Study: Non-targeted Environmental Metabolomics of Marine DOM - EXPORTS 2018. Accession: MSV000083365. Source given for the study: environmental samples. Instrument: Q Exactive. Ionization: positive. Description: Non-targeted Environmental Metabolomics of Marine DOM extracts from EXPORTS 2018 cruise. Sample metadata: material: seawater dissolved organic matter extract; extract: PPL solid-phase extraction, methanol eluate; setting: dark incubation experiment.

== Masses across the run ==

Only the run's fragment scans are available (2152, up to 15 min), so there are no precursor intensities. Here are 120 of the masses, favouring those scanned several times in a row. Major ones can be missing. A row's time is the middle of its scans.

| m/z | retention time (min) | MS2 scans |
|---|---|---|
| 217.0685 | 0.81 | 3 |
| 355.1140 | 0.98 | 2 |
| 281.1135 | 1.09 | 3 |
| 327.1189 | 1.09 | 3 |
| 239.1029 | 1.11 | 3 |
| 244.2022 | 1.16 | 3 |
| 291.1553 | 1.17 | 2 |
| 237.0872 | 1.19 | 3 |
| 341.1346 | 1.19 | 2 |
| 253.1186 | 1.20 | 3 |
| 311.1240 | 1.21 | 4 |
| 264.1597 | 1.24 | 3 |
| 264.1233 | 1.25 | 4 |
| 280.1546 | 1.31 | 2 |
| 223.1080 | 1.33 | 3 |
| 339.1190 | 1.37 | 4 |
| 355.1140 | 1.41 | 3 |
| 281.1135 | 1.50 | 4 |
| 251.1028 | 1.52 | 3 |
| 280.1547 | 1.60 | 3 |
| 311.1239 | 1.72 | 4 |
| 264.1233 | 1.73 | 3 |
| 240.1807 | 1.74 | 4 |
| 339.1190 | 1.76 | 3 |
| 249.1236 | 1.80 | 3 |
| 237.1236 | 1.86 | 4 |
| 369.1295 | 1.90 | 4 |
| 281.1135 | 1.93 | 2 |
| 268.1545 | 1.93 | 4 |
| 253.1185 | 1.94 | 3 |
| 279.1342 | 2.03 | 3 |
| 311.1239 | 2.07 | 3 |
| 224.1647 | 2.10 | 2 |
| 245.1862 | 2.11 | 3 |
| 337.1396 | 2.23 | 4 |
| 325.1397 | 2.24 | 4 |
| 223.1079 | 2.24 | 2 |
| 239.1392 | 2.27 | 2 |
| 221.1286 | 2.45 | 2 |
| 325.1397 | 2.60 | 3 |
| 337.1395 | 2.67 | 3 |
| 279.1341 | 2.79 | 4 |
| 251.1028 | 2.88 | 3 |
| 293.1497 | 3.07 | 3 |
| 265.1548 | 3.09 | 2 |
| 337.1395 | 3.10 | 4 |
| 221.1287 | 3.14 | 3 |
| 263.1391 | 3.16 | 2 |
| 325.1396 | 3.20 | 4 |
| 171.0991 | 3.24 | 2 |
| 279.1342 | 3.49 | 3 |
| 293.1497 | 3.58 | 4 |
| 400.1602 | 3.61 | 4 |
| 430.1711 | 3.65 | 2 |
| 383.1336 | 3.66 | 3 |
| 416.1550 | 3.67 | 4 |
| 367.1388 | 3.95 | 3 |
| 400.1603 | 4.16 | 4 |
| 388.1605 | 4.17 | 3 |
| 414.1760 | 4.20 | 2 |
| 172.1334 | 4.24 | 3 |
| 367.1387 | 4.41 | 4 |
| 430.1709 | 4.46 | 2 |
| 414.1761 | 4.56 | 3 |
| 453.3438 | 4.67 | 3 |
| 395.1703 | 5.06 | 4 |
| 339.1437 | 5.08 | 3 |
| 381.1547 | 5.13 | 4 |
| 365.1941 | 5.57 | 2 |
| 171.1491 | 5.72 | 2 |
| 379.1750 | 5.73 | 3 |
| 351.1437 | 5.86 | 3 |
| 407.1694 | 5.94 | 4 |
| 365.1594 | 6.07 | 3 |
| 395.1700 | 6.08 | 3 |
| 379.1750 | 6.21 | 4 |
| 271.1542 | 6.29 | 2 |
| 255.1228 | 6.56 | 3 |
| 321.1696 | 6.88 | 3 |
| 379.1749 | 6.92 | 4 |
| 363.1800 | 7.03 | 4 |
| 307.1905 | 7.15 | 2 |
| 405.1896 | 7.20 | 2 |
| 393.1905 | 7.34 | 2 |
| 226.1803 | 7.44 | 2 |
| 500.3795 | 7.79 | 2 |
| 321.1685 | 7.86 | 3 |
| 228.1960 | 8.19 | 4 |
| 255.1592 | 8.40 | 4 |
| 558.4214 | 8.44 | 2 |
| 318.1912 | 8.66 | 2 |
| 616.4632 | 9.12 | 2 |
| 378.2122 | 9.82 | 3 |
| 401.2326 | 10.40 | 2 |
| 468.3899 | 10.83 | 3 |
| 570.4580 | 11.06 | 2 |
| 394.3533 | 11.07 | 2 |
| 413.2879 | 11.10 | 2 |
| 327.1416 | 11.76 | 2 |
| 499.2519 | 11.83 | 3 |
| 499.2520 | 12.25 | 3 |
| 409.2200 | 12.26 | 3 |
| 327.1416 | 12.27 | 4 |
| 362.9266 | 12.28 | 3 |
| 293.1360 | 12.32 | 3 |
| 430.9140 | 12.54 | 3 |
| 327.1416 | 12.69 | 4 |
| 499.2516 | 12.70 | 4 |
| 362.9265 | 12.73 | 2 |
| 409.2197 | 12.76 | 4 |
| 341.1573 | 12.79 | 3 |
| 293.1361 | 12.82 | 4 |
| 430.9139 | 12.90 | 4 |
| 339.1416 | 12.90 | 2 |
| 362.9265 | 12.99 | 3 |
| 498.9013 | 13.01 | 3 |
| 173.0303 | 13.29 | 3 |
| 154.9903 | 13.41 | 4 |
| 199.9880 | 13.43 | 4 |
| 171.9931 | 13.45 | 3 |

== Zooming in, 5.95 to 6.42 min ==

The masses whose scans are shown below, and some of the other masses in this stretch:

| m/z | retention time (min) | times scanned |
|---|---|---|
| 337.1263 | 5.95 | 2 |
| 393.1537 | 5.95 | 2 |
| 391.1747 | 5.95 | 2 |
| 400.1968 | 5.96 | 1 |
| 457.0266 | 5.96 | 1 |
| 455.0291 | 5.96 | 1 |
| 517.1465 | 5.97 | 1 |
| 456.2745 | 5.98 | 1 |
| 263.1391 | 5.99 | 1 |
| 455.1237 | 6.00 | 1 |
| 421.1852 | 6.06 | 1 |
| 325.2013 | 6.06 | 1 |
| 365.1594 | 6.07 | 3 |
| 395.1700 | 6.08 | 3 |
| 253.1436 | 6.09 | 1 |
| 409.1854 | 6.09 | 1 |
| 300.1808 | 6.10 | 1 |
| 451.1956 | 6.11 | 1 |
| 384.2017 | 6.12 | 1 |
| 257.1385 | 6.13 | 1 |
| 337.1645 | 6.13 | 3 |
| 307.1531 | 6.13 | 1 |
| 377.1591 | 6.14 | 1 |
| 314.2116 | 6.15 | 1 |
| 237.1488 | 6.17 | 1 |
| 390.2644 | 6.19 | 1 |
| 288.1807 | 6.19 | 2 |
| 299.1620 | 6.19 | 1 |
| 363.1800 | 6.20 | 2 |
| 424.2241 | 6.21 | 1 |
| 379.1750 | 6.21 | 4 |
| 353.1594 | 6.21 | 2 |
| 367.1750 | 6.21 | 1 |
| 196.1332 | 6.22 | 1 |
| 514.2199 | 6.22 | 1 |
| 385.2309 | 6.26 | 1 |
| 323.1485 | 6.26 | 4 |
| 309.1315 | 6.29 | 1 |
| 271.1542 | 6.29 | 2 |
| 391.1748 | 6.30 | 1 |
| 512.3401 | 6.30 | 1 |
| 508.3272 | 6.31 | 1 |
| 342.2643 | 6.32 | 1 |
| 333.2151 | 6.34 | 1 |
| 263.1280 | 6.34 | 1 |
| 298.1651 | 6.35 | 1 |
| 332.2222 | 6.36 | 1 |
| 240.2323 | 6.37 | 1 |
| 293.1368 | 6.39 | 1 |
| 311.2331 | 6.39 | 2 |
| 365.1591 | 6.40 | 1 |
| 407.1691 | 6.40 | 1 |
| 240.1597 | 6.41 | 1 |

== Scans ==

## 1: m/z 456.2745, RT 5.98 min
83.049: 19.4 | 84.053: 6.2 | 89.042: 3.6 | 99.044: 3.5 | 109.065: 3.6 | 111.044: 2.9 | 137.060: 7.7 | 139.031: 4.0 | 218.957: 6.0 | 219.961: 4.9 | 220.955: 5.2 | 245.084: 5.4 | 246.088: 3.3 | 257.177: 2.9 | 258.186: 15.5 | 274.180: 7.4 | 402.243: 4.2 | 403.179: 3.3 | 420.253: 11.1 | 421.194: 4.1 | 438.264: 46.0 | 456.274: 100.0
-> Best ion formula, uncertain: C27H38NO5+. Estimated probability 0.67.
Assigned peaks:
m/z 456.274 precursor
m/z 438.264 C27H36NO4+ (H2O lost)
m/z 420.253 C27H34NO3+ (2 H2O lost)
m/z 402.243 C27H32NO2+ (3 H2O lost)
m/z 274.180 C17H24NO2+
m/z 258.186 C17H24NO+
m/z 245.084 C17H11NO+•
m/z 137.060 C8H9O2+
m/z 111.044 C6H7O2+
m/z 109.065 C7H9O+
m/z 99.044 C5H7O2+
m/z 83.049 C5H7O+

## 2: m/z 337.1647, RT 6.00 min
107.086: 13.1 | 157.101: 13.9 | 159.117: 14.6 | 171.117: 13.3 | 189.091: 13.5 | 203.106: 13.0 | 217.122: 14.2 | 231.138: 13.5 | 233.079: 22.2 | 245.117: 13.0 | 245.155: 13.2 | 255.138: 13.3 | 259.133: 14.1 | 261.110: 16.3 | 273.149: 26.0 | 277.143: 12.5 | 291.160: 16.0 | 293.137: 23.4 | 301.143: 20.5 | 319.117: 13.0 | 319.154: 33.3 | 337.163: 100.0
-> Likely formula C18H24O6 ([M+H]+, ion C18H25O6+). Estimated probability 0.93.
Assigned peaks:
m/z 337.163 precursor
m/z 319.154 C18H23O5+ (H2O lost)
m/z 301.143 C18H21O4+ (2 H2O lost)
m/z 291.160 C17H23O4+ (CH2O2 lost)
m/z 277.143 C16H21O4+ (C2H4O2 lost)
m/z 273.149 C17H21O3+ (CH2O2 + H2O lost)
m/z 259.133 C16H19O3+ (C2H6O3 lost)
m/z 255.138 C17H19O2+
m/z 245.117 C15H17O3+ (C3H8O3 lost)
m/z 231.138 C15H19O2+
m/z 217.122 C14H17O2+
m/z 203.106 C13H15O2+
m/z 189.091 C12H13O2+
m/z 171.117 C13H15+
m/z 159.117 C12H15+
m/z 157.101 C12H13+
m/z 107.086 C8H11+

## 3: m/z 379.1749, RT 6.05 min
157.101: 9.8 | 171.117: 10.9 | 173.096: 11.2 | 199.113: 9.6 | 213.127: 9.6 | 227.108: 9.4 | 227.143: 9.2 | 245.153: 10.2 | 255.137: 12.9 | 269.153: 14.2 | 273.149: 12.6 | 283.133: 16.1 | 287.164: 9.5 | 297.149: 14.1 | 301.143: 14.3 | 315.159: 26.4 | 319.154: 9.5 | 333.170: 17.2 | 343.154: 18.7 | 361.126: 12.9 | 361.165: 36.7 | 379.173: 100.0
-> Likely formula C20H26O7 ([M+H]+, ion C20H27O7+). Estimated probability 0.93.
Assigned peaks:
m/z 379.173 precursor
m/z 361.165 C20H25O6+ (H2O lost)
m/z 343.154 C20H23O5+ (2 H2O lost)
m/z 333.170 C19H25O5+ (CH2O2 lost)
m/z 319.154 C18H23O5+ (C2H4O2 lost)
m/z 315.159 C19H23O4+ (CH2O2 + H2O lost)
m/z 301.143 C18H21O4+ (C2H6O3 lost)
m/z 297.149 C19H21O3+
m/z 287.164 C18H23O3+ (C2H4O4 lost)
m/z 283.133 C18H19O3+
m/z 273.149 C17H21O3+
m/z 269.153 C18H21O2+
m/z 245.153 C16H21O2+
m/z 227.143 C16H19O+
m/z 213.127 C15H17O+
m/z 199.113 C14H15O+
m/z 173.096 C12H13O+
m/z 171.117 C13H15+
m/z 157.101 C12H13+

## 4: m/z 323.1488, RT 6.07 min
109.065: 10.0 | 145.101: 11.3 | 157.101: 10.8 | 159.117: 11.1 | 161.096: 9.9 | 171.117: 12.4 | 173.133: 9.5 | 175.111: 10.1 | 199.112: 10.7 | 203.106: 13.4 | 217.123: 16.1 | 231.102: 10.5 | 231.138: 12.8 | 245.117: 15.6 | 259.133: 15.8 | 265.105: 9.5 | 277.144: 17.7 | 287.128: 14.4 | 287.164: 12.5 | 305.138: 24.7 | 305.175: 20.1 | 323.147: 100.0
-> Likely formula C17H22O6 ([M+H]+, ion C17H23O6+). Estimated probability 0.86.
Assigned peaks:
m/z 323.147 precursor
m/z 305.138 C17H21O5+ (H2O lost)
m/z 287.128 C17H19O4+ (2 H2O lost)
m/z 277.144 C16H21O4+ (CH2O2 lost)
m/z 259.133 C16H19O3+ (CH2O2 + H2O lost)
m/z 245.117 C15H17O3+ (C2H6O3 lost)
m/z 231.138 C15H19O2+ (C2H4O4 lost)
m/z 231.102 C14H15O3+ (C3H8O3 lost)
m/z 217.123 C14H17O2+
m/z 203.106 C13H15O2+
m/z 199.112 C14H15O+
m/z 175.111 C12H15O+
m/z 173.133 C13H17+
m/z 171.117 C13H15+
m/z 161.096 C11H13O+
m/z 159.117 C12H15+
m/z 157.101 C12H13+
m/z 145.101 C11H13+
m/z 109.065 C7H9O+

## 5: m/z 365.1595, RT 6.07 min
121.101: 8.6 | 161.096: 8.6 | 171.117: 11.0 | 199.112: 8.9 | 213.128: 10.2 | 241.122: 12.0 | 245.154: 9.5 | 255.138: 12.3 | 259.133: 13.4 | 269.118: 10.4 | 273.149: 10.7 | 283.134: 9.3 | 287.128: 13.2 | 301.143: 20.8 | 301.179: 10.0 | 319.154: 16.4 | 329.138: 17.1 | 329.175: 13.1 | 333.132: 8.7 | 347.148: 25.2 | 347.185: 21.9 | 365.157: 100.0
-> Mass differences fit H2O to 347.148, 2 H2O to 329.138, CH2O2 to 319.154, CH2O2 + H2O to 301.143. Fragments with one fitting formula: 171.117 C13H15+, 121.101 C9H13+. No formula scored well. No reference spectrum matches.

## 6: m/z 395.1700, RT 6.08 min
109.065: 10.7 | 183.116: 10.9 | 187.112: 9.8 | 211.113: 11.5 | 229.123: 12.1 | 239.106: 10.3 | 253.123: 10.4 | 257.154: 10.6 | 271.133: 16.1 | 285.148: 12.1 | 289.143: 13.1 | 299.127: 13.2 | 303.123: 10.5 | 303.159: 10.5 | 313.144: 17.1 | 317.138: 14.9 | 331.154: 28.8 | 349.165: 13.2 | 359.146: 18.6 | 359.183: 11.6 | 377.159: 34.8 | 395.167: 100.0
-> Mass differences fit H2O to 377.159, CH2O2 to 349.165, CH2O2 + H2O to 331.154. Fragments with one fitting formula: 109.065 C7H9O+. No formula scored well. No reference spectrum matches.

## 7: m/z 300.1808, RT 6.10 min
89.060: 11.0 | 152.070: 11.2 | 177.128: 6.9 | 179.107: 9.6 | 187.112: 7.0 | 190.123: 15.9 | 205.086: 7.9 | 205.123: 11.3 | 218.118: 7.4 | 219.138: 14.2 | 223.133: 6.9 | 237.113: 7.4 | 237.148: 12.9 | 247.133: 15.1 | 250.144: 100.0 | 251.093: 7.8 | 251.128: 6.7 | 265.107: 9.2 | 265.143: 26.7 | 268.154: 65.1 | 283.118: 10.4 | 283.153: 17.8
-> The ion is C15H26NO5+. Estimated probability 1.00.
Assigned peaks:
m/z 283.153 C15H23O5+ (NH3 lost)
m/z 268.154 C14H22NO4+ (CH4O lost)
m/z 265.143 C15H21O4+ (H2O + NH3 lost)
m/z 251.128 C14H19O4+
m/z 250.144 C14H20NO3+
m/z 247.133 C15H19O3+ (2 H2O + NH3 lost)
m/z 237.148 C14H21O3+ (CH5NO2 lost)
m/z 237.113 C13H17O4+
m/z 223.133 C13H19O3+ (C2H7NO2 lost)
m/z 219.138 C14H19O2+
m/z 218.118 C13H16NO2+
m/z 205.123 C13H17O2+
m/z 205.086 C12H13O3+
m/z 190.123 C12H16NO+
m/z 187.112 C13H15O+
m/z 179.107 C11H15O2+
m/z 177.128 C12H17O+
m/z 152.070 C8H10NO2+
m/z 89.060 C4H9O2+

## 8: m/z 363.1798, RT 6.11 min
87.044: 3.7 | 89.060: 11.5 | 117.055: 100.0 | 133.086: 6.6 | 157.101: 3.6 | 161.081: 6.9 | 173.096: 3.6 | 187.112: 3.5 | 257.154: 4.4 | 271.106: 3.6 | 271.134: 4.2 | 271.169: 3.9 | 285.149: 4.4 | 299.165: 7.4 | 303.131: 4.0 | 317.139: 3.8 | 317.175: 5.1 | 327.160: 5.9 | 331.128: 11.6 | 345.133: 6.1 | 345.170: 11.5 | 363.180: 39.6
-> The ion is C20H27O6+. Estimated probability 1.00.
Assigned peaks:
m/z 363.180 precursor
m/z 345.170 C20H25O5+ (H2O lost)
m/z 327.160 C20H23O4+ (2 H2O lost)
m/z 317.175 C19H25O4+ (CH2O2 lost)
m/z 299.165 C19H23O3+ (CH2O2 + H2O lost)
m/z 285.149 C18H21O3+ (C2H6O3 lost)
m/z 271.134 C17H19O3+ (C3H8O3 lost)
m/z 257.154 C17H21O2+
m/z 161.081 C7H13O4+
m/z 133.086 C6H13O3+
m/z 117.055 C5H9O3+
m/z 89.060 C4H9O2+

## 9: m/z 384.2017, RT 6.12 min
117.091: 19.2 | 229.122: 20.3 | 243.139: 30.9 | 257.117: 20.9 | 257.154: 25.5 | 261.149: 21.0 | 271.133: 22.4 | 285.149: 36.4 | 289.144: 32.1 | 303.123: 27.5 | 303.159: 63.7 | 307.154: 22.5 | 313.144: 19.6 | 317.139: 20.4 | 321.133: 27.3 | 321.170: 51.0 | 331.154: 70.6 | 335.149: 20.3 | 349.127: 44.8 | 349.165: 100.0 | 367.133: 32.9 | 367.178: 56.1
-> Likely formula C19H26O7 ([M+NH4]+, ion C19H30NO7+). Estimated probability 0.97.
Assigned peaks:
m/z 349.165 C19H25O6+ (H2O + NH3 lost)
m/z 335.149 C18H23O6+
m/z 331.154 C19H23O5+ (2 H2O + NH3 lost)
m/z 321.170 C18H25O5+ (CH5NO2 lost)
m/z 321.133 C17H21O6+
m/z 317.139 C18H21O5+
m/z 313.144 C19H21O4+
m/z 307.154 C17H23O5+ (C2H7NO2 lost)
m/z 303.159 C18H23O4+
m/z 303.123 C17H19O5+
m/z 289.144 C17H21O4+
m/z 285.149 C18H21O3+
m/z 271.133 C17H19O3+
m/z 261.149 C16H21O3+
m/z 257.154 C17H21O2+
m/z 257.117 C16H17O3+
m/z 243.139 C16H19O2+
m/z 117.091 C6H13O2+

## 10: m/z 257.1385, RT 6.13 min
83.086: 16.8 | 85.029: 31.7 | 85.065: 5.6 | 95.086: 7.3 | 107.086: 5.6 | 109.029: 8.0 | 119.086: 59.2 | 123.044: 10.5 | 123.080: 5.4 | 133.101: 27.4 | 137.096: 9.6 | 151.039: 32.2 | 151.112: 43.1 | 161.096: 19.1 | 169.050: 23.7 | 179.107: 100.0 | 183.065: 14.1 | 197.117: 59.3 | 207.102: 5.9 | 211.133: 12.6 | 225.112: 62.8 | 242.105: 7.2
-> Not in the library, but it fragments like Methyl jasmonate (CCC=CCC1C(=O)CCC1CC(=O)OC) offset by +31.9898 = +O2. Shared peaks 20, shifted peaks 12. Formula C13H20O5, [M+H]+. The link is tentative.
Assigned peaks:
m/z 225.112 C12H17O4+ (CH4O lost)
m/z 207.102 C12H15O3+
m/z 197.117 C11H17O3+ (C2H4O2 lost)
m/z 183.065 C9H11O4+ (C4H10O lost)
m/z 179.107 C11H15O2+ (C2H6O3 lost)
m/z 169.050 C8H9O4+ (C5H12O lost)
m/z 151.112 C10H15O+
m/z 133.101 C10H13+
m/z 123.080 C8H11O+
m/z 123.044 C7H7O2+
m/z 119.086 C9H11+
m/z 107.086 C8H11+
m/z 95.086 C7H11+
m/z 85.065 C5H9O+
m/z 83.086 C6H11+

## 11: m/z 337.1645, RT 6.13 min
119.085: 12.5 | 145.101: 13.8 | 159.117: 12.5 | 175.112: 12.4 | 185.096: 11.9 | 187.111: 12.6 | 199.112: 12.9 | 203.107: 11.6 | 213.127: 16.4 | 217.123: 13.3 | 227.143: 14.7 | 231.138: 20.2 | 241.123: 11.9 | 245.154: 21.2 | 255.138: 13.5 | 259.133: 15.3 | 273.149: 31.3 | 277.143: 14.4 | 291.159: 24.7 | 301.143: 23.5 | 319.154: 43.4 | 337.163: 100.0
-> Likely formula C18H24O6 ([M+H]+, ion C18H25O6+). Estimated probability 0.94.
Assigned peaks:
m/z 337.163 precursor
m/z 319.154 C18H23O5+ (H2O lost)
m/z 301.143 C18H21O4+ (2 H2O lost)
m/z 291.159 C17H23O4+ (CH2O2 lost)
m/z 277.143 C16H21O4+ (C2H4O2 lost)
m/z 273.149 C17H21O3+ (CH2O2 + H2O lost)
m/z 259.133 C16H19O3+ (C2H6O3 lost)
m/z 255.138 C17H19O2+
m/z 245.154 C16H21O2+ (C2H4O4 lost)
m/z 241.123 C16H17O2+
m/z 231.138 C15H19O2+
m/z 227.143 C16H19O+
m/z 217.123 C14H17O2+
m/z 213.127 C15H17O+
m/z 203.107 C13H15O2+
m/z 199.112 C14H15O+
m/z 187.111 C13H15O+
m/z 185.096 C13H13O+
m/z 175.112 C12H15O+
m/z 159.117 C12H15+
m/z 145.101 C11H13+
m/z 119.085 C9H11+

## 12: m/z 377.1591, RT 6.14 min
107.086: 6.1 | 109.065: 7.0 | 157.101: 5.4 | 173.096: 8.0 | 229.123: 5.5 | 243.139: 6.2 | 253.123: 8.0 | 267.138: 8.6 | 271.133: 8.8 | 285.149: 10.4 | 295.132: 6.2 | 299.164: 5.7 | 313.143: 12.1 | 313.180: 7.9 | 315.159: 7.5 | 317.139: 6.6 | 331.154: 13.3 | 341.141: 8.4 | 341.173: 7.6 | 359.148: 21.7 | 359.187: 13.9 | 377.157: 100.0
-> Mass differences fit H2O to 359.148, CH2O2 to 331.154, C2H4O2 to 317.139, CH2O2 + H2O to 313.143. Fragments with one fitting formula: 157.101 C12H13+, 109.065 C7H9O+, 107.086 C8H11+. No formula scored well. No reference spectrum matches.

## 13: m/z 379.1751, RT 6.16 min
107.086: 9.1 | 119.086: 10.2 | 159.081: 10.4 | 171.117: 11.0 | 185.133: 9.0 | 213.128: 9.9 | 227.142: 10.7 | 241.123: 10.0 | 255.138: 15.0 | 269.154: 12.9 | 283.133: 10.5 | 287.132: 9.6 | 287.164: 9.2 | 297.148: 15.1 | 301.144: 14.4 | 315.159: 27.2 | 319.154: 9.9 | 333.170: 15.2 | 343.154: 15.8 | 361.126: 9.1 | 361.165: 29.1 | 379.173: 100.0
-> Likely formula C20H26O7 ([M+H]+, ion C20H27O7+). Estimated probability 0.91.
Assigned peaks:
m/z 379.173 precursor
m/z 361.165 C20H25O6+ (H2O lost)
m/z 343.154 C20H23O5+ (2 H2O lost)
m/z 333.170 C19H25O5+ (CH2O2 lost)
m/z 319.154 C18H23O5+ (C2H4O2 lost)
m/z 315.159 C19H23O4+ (CH2O2 + H2O lost)
m/z 301.144 C18H21O4+ (C2H6O3 lost)
m/z 297.148 C19H21O3+
m/z 287.164 C18H23O3+ (C2H4O4 lost)
m/z 283.133 C18H19O3+
m/z 269.154 C18H21O2+
m/z 255.138 C17H19O2+
m/z 241.123 C16H17O2+
m/z 227.142 C16H19O+
m/z 213.128 C15H17O+
m/z 185.133 C14H17+
m/z 171.117 C13H15+
m/z 159.081 C11H11O+
m/z 119.086 C9H11+
m/z 107.086 C8H11+

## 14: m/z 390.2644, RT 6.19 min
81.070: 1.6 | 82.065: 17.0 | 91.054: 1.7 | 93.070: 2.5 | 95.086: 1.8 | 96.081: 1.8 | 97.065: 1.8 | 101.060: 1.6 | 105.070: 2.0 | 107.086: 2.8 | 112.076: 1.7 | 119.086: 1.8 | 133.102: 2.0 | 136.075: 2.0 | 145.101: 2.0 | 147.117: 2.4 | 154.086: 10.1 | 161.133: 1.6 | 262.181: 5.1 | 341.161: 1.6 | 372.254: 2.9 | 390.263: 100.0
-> The ion is C23H36NO4+. Estimated probability 1.00.
Assigned peaks:
m/z 390.263 precursor
m/z 372.254 C23H34NO3+ (H2O lost)
m/z 262.181 C16H24NO2+
m/z 161.133 C12H17+
m/z 154.086 C8H12NO2+
m/z 147.117 C11H15+
m/z 145.101 C11H13+
m/z 136.075 C8H10NO+
m/z 133.102 C10H13+
m/z 119.086 C9H11+
m/z 112.076 C6H10NO+
m/z 107.086 C8H11+
m/z 105.070 C8H9+
m/z 101.060 C5H9O2+
m/z 97.065 C6H9O+
m/z 96.081 C6H10N+
m/z 95.086 C7H11+
m/z 93.070 C7H9+
m/z 91.054 C7H7+
m/z 82.065 C5H8N+
m/z 81.070 C6H9+

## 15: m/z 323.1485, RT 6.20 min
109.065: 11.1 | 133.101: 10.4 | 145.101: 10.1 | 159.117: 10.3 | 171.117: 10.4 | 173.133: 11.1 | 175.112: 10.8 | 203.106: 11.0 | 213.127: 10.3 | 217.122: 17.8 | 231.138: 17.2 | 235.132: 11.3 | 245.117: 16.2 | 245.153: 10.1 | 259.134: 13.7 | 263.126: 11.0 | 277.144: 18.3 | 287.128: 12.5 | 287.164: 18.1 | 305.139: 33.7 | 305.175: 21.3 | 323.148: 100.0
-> Likely formula C17H22O6 ([M+H]+, ion C17H23O6+). This scan alone may not settle the call. Estimated probability 0.77.
Assigned peaks:
m/z 323.148 precursor
m/z 305.139 C17H21O5+ (H2O lost)
m/z 287.128 C17H19O4+ (2 H2O lost)
m/z 277.144 C16H21O4+ (CH2O2 lost)
m/z 259.134 C16H19O3+ (CH2O2 + H2O lost)
m/z 245.153 C16H21O2+ (CH2O4 lost)
m/z 245.117 C15H17O3+ (C2H6O3 lost)
m/z 231.138 C15H19O2+ (C2H4O4 lost)
m/z 217.122 C14H17O2+
m/z 213.127 C15H17O+
m/z 203.106 C13H15O2+
m/z 175.112 C12H15O+
m/z 173.133 C13H17+
m/z 171.117 C13H15+
m/z 159.117 C12H15+
m/z 145.101 C11H13+
m/z 133.101 C10H13+
m/z 109.065 C7H9O+
Possible structures for C17H22O6 [M+H]+ (probability):
Cochliospicin A, CCC1(C)C(=O)C2=C(C(=O)C13CC(O)C(=O)O3)C(C)C(C)OC2 0.07
CC1CCC23C4C(=O)OC2(OC2OC(=O)C4C2(C)C3(C)C)C1O 0.06
other 0.87

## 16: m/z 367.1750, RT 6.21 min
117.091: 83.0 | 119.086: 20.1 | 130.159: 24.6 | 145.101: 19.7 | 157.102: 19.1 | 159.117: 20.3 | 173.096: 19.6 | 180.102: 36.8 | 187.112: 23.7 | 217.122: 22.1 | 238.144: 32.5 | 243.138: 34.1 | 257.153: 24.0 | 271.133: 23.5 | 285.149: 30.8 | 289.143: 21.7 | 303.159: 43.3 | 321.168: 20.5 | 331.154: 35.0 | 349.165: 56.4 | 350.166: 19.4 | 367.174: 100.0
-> Likely formula C19H26O7 ([M+H]+, ion C19H27O7+). Estimated probability 0.91.
Assigned peaks:
m/z 367.174 precursor
m/z 349.165 C19H25O6+ (H2O lost)
m/z 331.154 C19H23O5+ (2 H2O lost)
m/z 303.159 C18H23O4+ (CH2O2 + H2O lost)
m/z 289.143 C17H21O4+ (C2H6O3 lost)
m/z 285.149 C18H21O3+
m/z 271.133 C17H19O3+
m/z 257.153 C17H21O2+
m/z 243.138 C16H19O2+
m/z 217.122 C14H17O2+
m/z 187.112 C13H15O+
m/z 173.096 C12H13O+
m/z 159.117 C12H15+
m/z 157.102 C12H13+
m/z 145.101 C11H13+
m/z 119.086 C9H11+
m/z 117.091 C6H13O2+

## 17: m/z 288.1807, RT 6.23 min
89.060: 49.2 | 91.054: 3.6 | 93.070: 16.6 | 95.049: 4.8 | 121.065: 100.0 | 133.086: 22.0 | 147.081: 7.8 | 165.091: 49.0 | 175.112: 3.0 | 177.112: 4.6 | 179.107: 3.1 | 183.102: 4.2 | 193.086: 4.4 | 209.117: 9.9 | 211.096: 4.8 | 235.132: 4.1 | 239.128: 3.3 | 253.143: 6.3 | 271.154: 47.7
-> Likely 2-[2-[2-(2-phenoxyethoxy)ethoxy]ethoxy]ethanol, OCCOCCOCCOCCOc1ccccc1 (C14H22O5, [M+NH4]+). Estimated probability 0.74. Class: Phenol ethers.
Assigned peaks:
m/z 271.154 C14H23O5+ (NH3 lost)
m/z 253.143 C14H21O4+ (H2O + NH3 lost)
m/z 235.132 C14H19O3+ (2 H2O + NH3 lost)
m/z 211.096 C11H15O4+
m/z 209.117 C12H17O3+ from *CCOCCOCCOc1ccccc1
m/z 193.086 C11H13O3+
m/z 183.102 C10H15O3+ from *OCCOCCOc1ccccc1
m/z 177.112 C8H17O4+ from *CCOCCOCCOCCO
m/z 147.081 C10H11O+
m/z 133.086 C6H13O3+ from *CCOCCOCCO
m/z 121.065 C8H9O+ from *CCOc1ccccc1
m/z 95.049 C6H7O+ from *Oc1ccccc1
m/z 93.070 C7H9+
m/z 89.060 C4H9O2+ from *CCOCCO
Possible structures for C14H22O5 [M+NH4]+ (probability):
2-[2-[2-(2-phenoxyethoxy)ethoxy]ethoxy]ethanol, OCCOCCOCCOCCOc1ccccc1 0.74
other 0.26

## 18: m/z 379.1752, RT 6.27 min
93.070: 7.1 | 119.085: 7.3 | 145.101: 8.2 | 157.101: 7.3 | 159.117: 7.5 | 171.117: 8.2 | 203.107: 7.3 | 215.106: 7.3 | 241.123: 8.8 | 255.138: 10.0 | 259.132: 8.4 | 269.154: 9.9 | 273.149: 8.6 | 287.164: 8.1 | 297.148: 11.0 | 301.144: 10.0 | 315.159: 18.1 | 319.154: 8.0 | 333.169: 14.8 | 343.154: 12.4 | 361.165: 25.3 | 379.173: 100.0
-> Likely formula C20H26O7 ([M+H]+, ion C20H27O7+). Estimated probability 0.91.
Assigned peaks:
m/z 379.173 precursor
m/z 361.165 C20H25O6+ (H2O lost)
m/z 343.154 C20H23O5+ (2 H2O lost)
m/z 333.169 C19H25O5+ (CH2O2 lost)
m/z 319.154 C18H23O5+ (C2H4O2 lost)
m/z 315.159 C19H23O4+ (CH2O2 + H2O lost)
m/z 301.144 C18H21O4+ (C2H6O3 lost)
m/z 297.148 C19H21O3+
m/z 287.164 C18H23O3+ (C2H4O4 lost)
m/z 273.149 C17H21O3+
m/z 269.154 C18H21O2+
m/z 259.132 C16H19O3+
m/z 255.138 C17H19O2+
m/z 241.123 C16H17O2+
m/z 215.106 C14H15O2+
m/z 203.107 C13H15O2+
m/z 171.117 C13H15+
m/z 159.117 C12H15+
m/z 157.101 C12H13+
m/z 145.101 C11H13+
m/z 119.085 C9H11+
m/z 93.070 C7H9+

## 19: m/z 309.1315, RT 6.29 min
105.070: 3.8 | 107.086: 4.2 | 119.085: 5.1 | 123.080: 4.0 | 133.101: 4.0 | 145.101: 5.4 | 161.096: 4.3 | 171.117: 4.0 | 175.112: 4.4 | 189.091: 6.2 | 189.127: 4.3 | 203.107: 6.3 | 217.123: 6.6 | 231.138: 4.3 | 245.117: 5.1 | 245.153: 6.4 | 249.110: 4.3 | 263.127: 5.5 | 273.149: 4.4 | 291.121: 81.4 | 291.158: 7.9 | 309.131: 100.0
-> Best ion formula, uncertain: C14H22NaO6+. Estimated probability 0.54.
Assigned peaks:
m/z 309.131 precursor
m/z 291.121 C14H20NaO5+ (H2O lost)
m/z 249.110 C12H18NaO4+ (C2H4O2 lost)
m/z 217.123 C14H17O2+
m/z 203.107 C13H15O2+
m/z 189.127 C13H17O+
m/z 189.091 C12H13O2+
m/z 175.112 C12H15O+
m/z 171.117 C13H15+
m/z 161.096 C11H13O+
m/z 145.101 C11H13+
m/z 133.101 C10H13+
m/z 123.080 C8H11O+
m/z 119.085 C9H11+
m/z 107.086 C8H11+
m/z 105.070 C8H9+

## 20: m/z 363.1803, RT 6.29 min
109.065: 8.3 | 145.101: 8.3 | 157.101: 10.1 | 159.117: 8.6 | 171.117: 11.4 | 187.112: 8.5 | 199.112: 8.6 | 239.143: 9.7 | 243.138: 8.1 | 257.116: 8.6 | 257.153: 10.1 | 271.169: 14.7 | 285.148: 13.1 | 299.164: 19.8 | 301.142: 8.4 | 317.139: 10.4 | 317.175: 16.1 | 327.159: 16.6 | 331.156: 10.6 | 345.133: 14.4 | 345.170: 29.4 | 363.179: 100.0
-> Likely formula C20H26O6 ([M+H]+, ion C20H27O6+). Estimated probability 0.94.
Assigned peaks:
m/z 363.179 precursor
m/z 345.170 C20H25O5+ (H2O lost)
m/z 327.159 C20H23O4+ (2 H2O lost)
m/z 317.175 C19H25O4+ (CH2O2 lost)
m/z 317.139 C18H21O5+ (C2H6O lost)
m/z 299.164 C19H23O3+ (CH2O2 + H2O lost)
m/z 285.148 C18H21O3+ (C2H6O3 lost)
m/z 271.169 C18H23O2+ (C2H4O4 lost)
m/z 257.153 C17H21O2+
m/z 243.138 C16H19O2+
m/z 239.143 C17H19O+
m/z 199.112 C14H15O+
m/z 187.112 C13H15O+
m/z 171.117 C13H15+
m/z 159.117 C12H15+
m/z 157.101 C12H13+
m/z 145.101 C11H13+
m/z 109.065 C7H9O+

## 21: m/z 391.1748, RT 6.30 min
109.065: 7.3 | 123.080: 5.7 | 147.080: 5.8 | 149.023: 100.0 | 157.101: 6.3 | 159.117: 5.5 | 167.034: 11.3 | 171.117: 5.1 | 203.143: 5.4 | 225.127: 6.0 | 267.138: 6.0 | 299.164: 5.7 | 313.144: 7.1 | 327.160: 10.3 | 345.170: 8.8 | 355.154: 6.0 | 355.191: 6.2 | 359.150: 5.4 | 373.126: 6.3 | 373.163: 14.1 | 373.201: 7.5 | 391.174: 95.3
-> Likely formula C21H26O7 ([M+H]+, ion C21H27O7+). Estimated probability 0.79.
Assigned peaks:
m/z 391.174 precursor
m/z 359.150 C20H23O6+ (CH4O lost)
m/z 355.154 C21H23O5+ (2 H2O lost)
m/z 345.170 C20H25O5+ (CH2O2 lost)
m/z 327.160 C20H23O4+ (CH2O2 + H2O lost)
m/z 313.144 C19H21O4+ (C2H6O3 lost)
m/z 299.164 C19H23O3+ (C2H4O4 lost)
m/z 267.138 C18H19O2+
m/z 225.127 C16H17O+
m/z 203.143 C14H19O+
m/z 171.117 C13H15+
m/z 167.034 C8H7O4+
m/z 159.117 C12H15+
m/z 157.101 C12H13+
m/z 149.023 C8H5O3+
m/z 147.080 C10H11O+
m/z 123.080 C8H11O+
m/z 109.065 C7H9O+

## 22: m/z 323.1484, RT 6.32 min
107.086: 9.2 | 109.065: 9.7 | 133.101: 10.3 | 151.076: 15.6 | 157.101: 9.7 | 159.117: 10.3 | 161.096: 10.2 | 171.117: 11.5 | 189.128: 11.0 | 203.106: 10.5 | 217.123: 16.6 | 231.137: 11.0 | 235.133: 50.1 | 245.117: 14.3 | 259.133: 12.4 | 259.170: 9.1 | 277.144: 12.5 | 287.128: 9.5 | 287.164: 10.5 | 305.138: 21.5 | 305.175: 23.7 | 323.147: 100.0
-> Mass differences fit H2O to 305.138, CH2O2 to 277.144, CH2O2 + H2O to 259.133, C6H10O5 to 161.096. Fragments with one fitting formula: 171.117 C13H15+, 159.117 C12H15+, 157.101 C12H13+, 151.076 C9H11O2+, 133.101 C10H13+, 109.065 C7H9O+, 107.086 C8H11+. No formula scored well. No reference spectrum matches.

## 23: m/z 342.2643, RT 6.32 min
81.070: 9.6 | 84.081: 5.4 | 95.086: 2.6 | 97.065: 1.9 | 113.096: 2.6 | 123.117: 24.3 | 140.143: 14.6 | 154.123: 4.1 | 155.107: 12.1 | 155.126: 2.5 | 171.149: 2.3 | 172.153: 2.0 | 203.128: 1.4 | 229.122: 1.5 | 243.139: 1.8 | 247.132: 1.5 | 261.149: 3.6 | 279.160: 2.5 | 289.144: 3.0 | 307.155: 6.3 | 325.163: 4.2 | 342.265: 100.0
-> The ion is C19H36NO4+. Estimated probability 1.00. Class: Fatty Acyls.
Assigned peaks:
m/z 342.265 precursor
m/z 203.128 C10H19O4+
m/z 155.107 C9H15O2+
m/z 154.123 C9H16NO+
m/z 140.143 C9H18N+
m/z 123.117 C9H15+
m/z 113.096 C7H13O+
m/z 97.065 C6H9O+
m/z 95.086 C7H11+
m/z 84.081 C5H10N+
m/z 81.070 C6H9+

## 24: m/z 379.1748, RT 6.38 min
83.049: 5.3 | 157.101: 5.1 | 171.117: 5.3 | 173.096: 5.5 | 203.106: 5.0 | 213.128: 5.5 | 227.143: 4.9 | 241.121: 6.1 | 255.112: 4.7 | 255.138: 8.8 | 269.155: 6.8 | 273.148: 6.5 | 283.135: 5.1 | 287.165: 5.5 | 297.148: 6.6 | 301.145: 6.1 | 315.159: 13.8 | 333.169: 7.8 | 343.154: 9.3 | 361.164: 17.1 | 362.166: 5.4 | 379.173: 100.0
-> Likely formula C20H26O7 ([M+H]+, ion C20H27O7+). Estimated probability 0.86.
Assigned peaks:
m/z 379.173 precursor
m/z 361.164 C20H25O6+ (H2O lost)
m/z 343.154 C20H23O5+ (2 H2O lost)
m/z 333.169 C19H25O5+ (CH2O2 lost)
m/z 315.159 C19H23O4+ (CH2O2 + H2O lost)
m/z 301.145 C18H21O4+ (C2H6O3 lost)
m/z 297.148 C19H21O3+
m/z 287.165 C18H23O3+ (C2H4O4 lost)
m/z 273.148 C17H21O3+
m/z 255.138 C17H19O2+
m/z 227.143 C16H19O+
m/z 213.128 C15H17O+
m/z 203.106 C13H15O2+
m/z 173.096 C12H13O+
m/z 171.117 C13H15+
m/z 157.101 C12H13+
m/z 83.049 C5H7O+

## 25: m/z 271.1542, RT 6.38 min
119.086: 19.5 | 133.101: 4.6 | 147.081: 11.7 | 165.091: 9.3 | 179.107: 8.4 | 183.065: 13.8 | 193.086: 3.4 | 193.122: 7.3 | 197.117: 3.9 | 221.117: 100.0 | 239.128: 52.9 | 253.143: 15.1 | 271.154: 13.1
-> The ion is C14H23O5+. Estimated probability 1.00.
Assigned peaks:
m/z 271.154 precursor
m/z 253.143 C14H21O4+ (H2O lost)
m/z 239.128 C13H19O4+ (CH4O lost)
m/z 221.117 C13H17O3+
m/z 193.122 C12H17O2+ (C2H6O3 lost)
m/z 183.065 C9H11O4+ (C5H12O lost)
m/z 179.107 C11H15O2+ (C3H8O3 lost)
m/z 165.091 C10H13O2+
m/z 147.081 C10H11O+
m/z 133.101 C10H13+
m/z 119.086 C9H11+

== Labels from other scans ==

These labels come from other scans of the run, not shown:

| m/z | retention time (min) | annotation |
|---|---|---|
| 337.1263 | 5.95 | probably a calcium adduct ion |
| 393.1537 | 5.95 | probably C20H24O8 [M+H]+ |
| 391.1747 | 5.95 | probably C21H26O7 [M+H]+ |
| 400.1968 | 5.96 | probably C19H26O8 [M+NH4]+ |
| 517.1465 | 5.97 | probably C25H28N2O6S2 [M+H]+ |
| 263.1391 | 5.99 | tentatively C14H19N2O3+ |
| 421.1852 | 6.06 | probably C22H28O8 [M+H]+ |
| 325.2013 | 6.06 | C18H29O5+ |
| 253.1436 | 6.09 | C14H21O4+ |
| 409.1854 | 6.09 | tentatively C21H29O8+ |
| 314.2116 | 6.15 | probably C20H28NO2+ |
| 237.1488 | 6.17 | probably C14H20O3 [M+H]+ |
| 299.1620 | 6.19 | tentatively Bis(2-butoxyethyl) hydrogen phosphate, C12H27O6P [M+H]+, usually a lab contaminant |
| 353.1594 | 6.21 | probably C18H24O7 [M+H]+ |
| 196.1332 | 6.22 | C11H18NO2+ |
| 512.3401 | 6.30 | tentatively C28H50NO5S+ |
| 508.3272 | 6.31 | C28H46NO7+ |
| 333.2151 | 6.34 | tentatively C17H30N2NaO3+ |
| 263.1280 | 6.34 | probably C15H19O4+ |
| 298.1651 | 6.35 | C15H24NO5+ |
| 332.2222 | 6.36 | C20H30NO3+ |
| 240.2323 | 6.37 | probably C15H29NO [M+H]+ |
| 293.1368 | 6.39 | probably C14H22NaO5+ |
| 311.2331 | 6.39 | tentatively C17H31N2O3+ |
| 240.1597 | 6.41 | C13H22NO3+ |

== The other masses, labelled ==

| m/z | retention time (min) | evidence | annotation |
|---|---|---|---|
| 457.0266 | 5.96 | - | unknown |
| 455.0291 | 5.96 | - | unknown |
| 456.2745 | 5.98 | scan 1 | tentatively C27H38NO5+ |
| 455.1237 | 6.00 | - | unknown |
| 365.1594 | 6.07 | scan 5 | unknown |
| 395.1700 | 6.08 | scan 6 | unknown |
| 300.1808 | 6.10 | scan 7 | C15H26NO5+ |
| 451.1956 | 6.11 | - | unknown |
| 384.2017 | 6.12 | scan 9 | probably C19H26O7 [M+NH4]+ |
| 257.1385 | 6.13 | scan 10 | probably C13H20O5 [M+H]+ |
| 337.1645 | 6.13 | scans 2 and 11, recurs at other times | probably C18H24O6 [M+H]+ (perhaps background, or a peak's tail) |
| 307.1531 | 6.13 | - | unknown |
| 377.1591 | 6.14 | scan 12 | unknown |
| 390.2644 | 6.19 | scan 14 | C23H36NO4+ |
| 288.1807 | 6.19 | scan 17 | likely 2-[2-[2-(2-phenoxyethoxy)ethoxy]ethoxy]ethanol, C14H22O5 [M+NH4]+, usually a lab contaminant |
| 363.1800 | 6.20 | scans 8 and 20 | probably C20H26O6 [M+H]+ |
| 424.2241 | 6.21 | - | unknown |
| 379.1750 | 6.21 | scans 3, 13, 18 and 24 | probably C20H26O7 [M+H]+ |
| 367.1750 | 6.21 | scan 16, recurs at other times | probably C19H26O7 [M+H]+ (perhaps background, or a peak's tail) |
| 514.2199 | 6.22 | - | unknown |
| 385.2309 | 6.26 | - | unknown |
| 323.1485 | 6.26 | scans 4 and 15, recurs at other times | probably C17H22O6 [M+H]+ (perhaps background, or a peak's tail) |
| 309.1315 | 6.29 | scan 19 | tentatively C14H22NaO6+ |
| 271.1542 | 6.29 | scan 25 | C14H23O5+ |
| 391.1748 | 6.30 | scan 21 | probably C21H26O7 [M+H]+ |
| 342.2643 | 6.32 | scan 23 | C19H36NO4+ |
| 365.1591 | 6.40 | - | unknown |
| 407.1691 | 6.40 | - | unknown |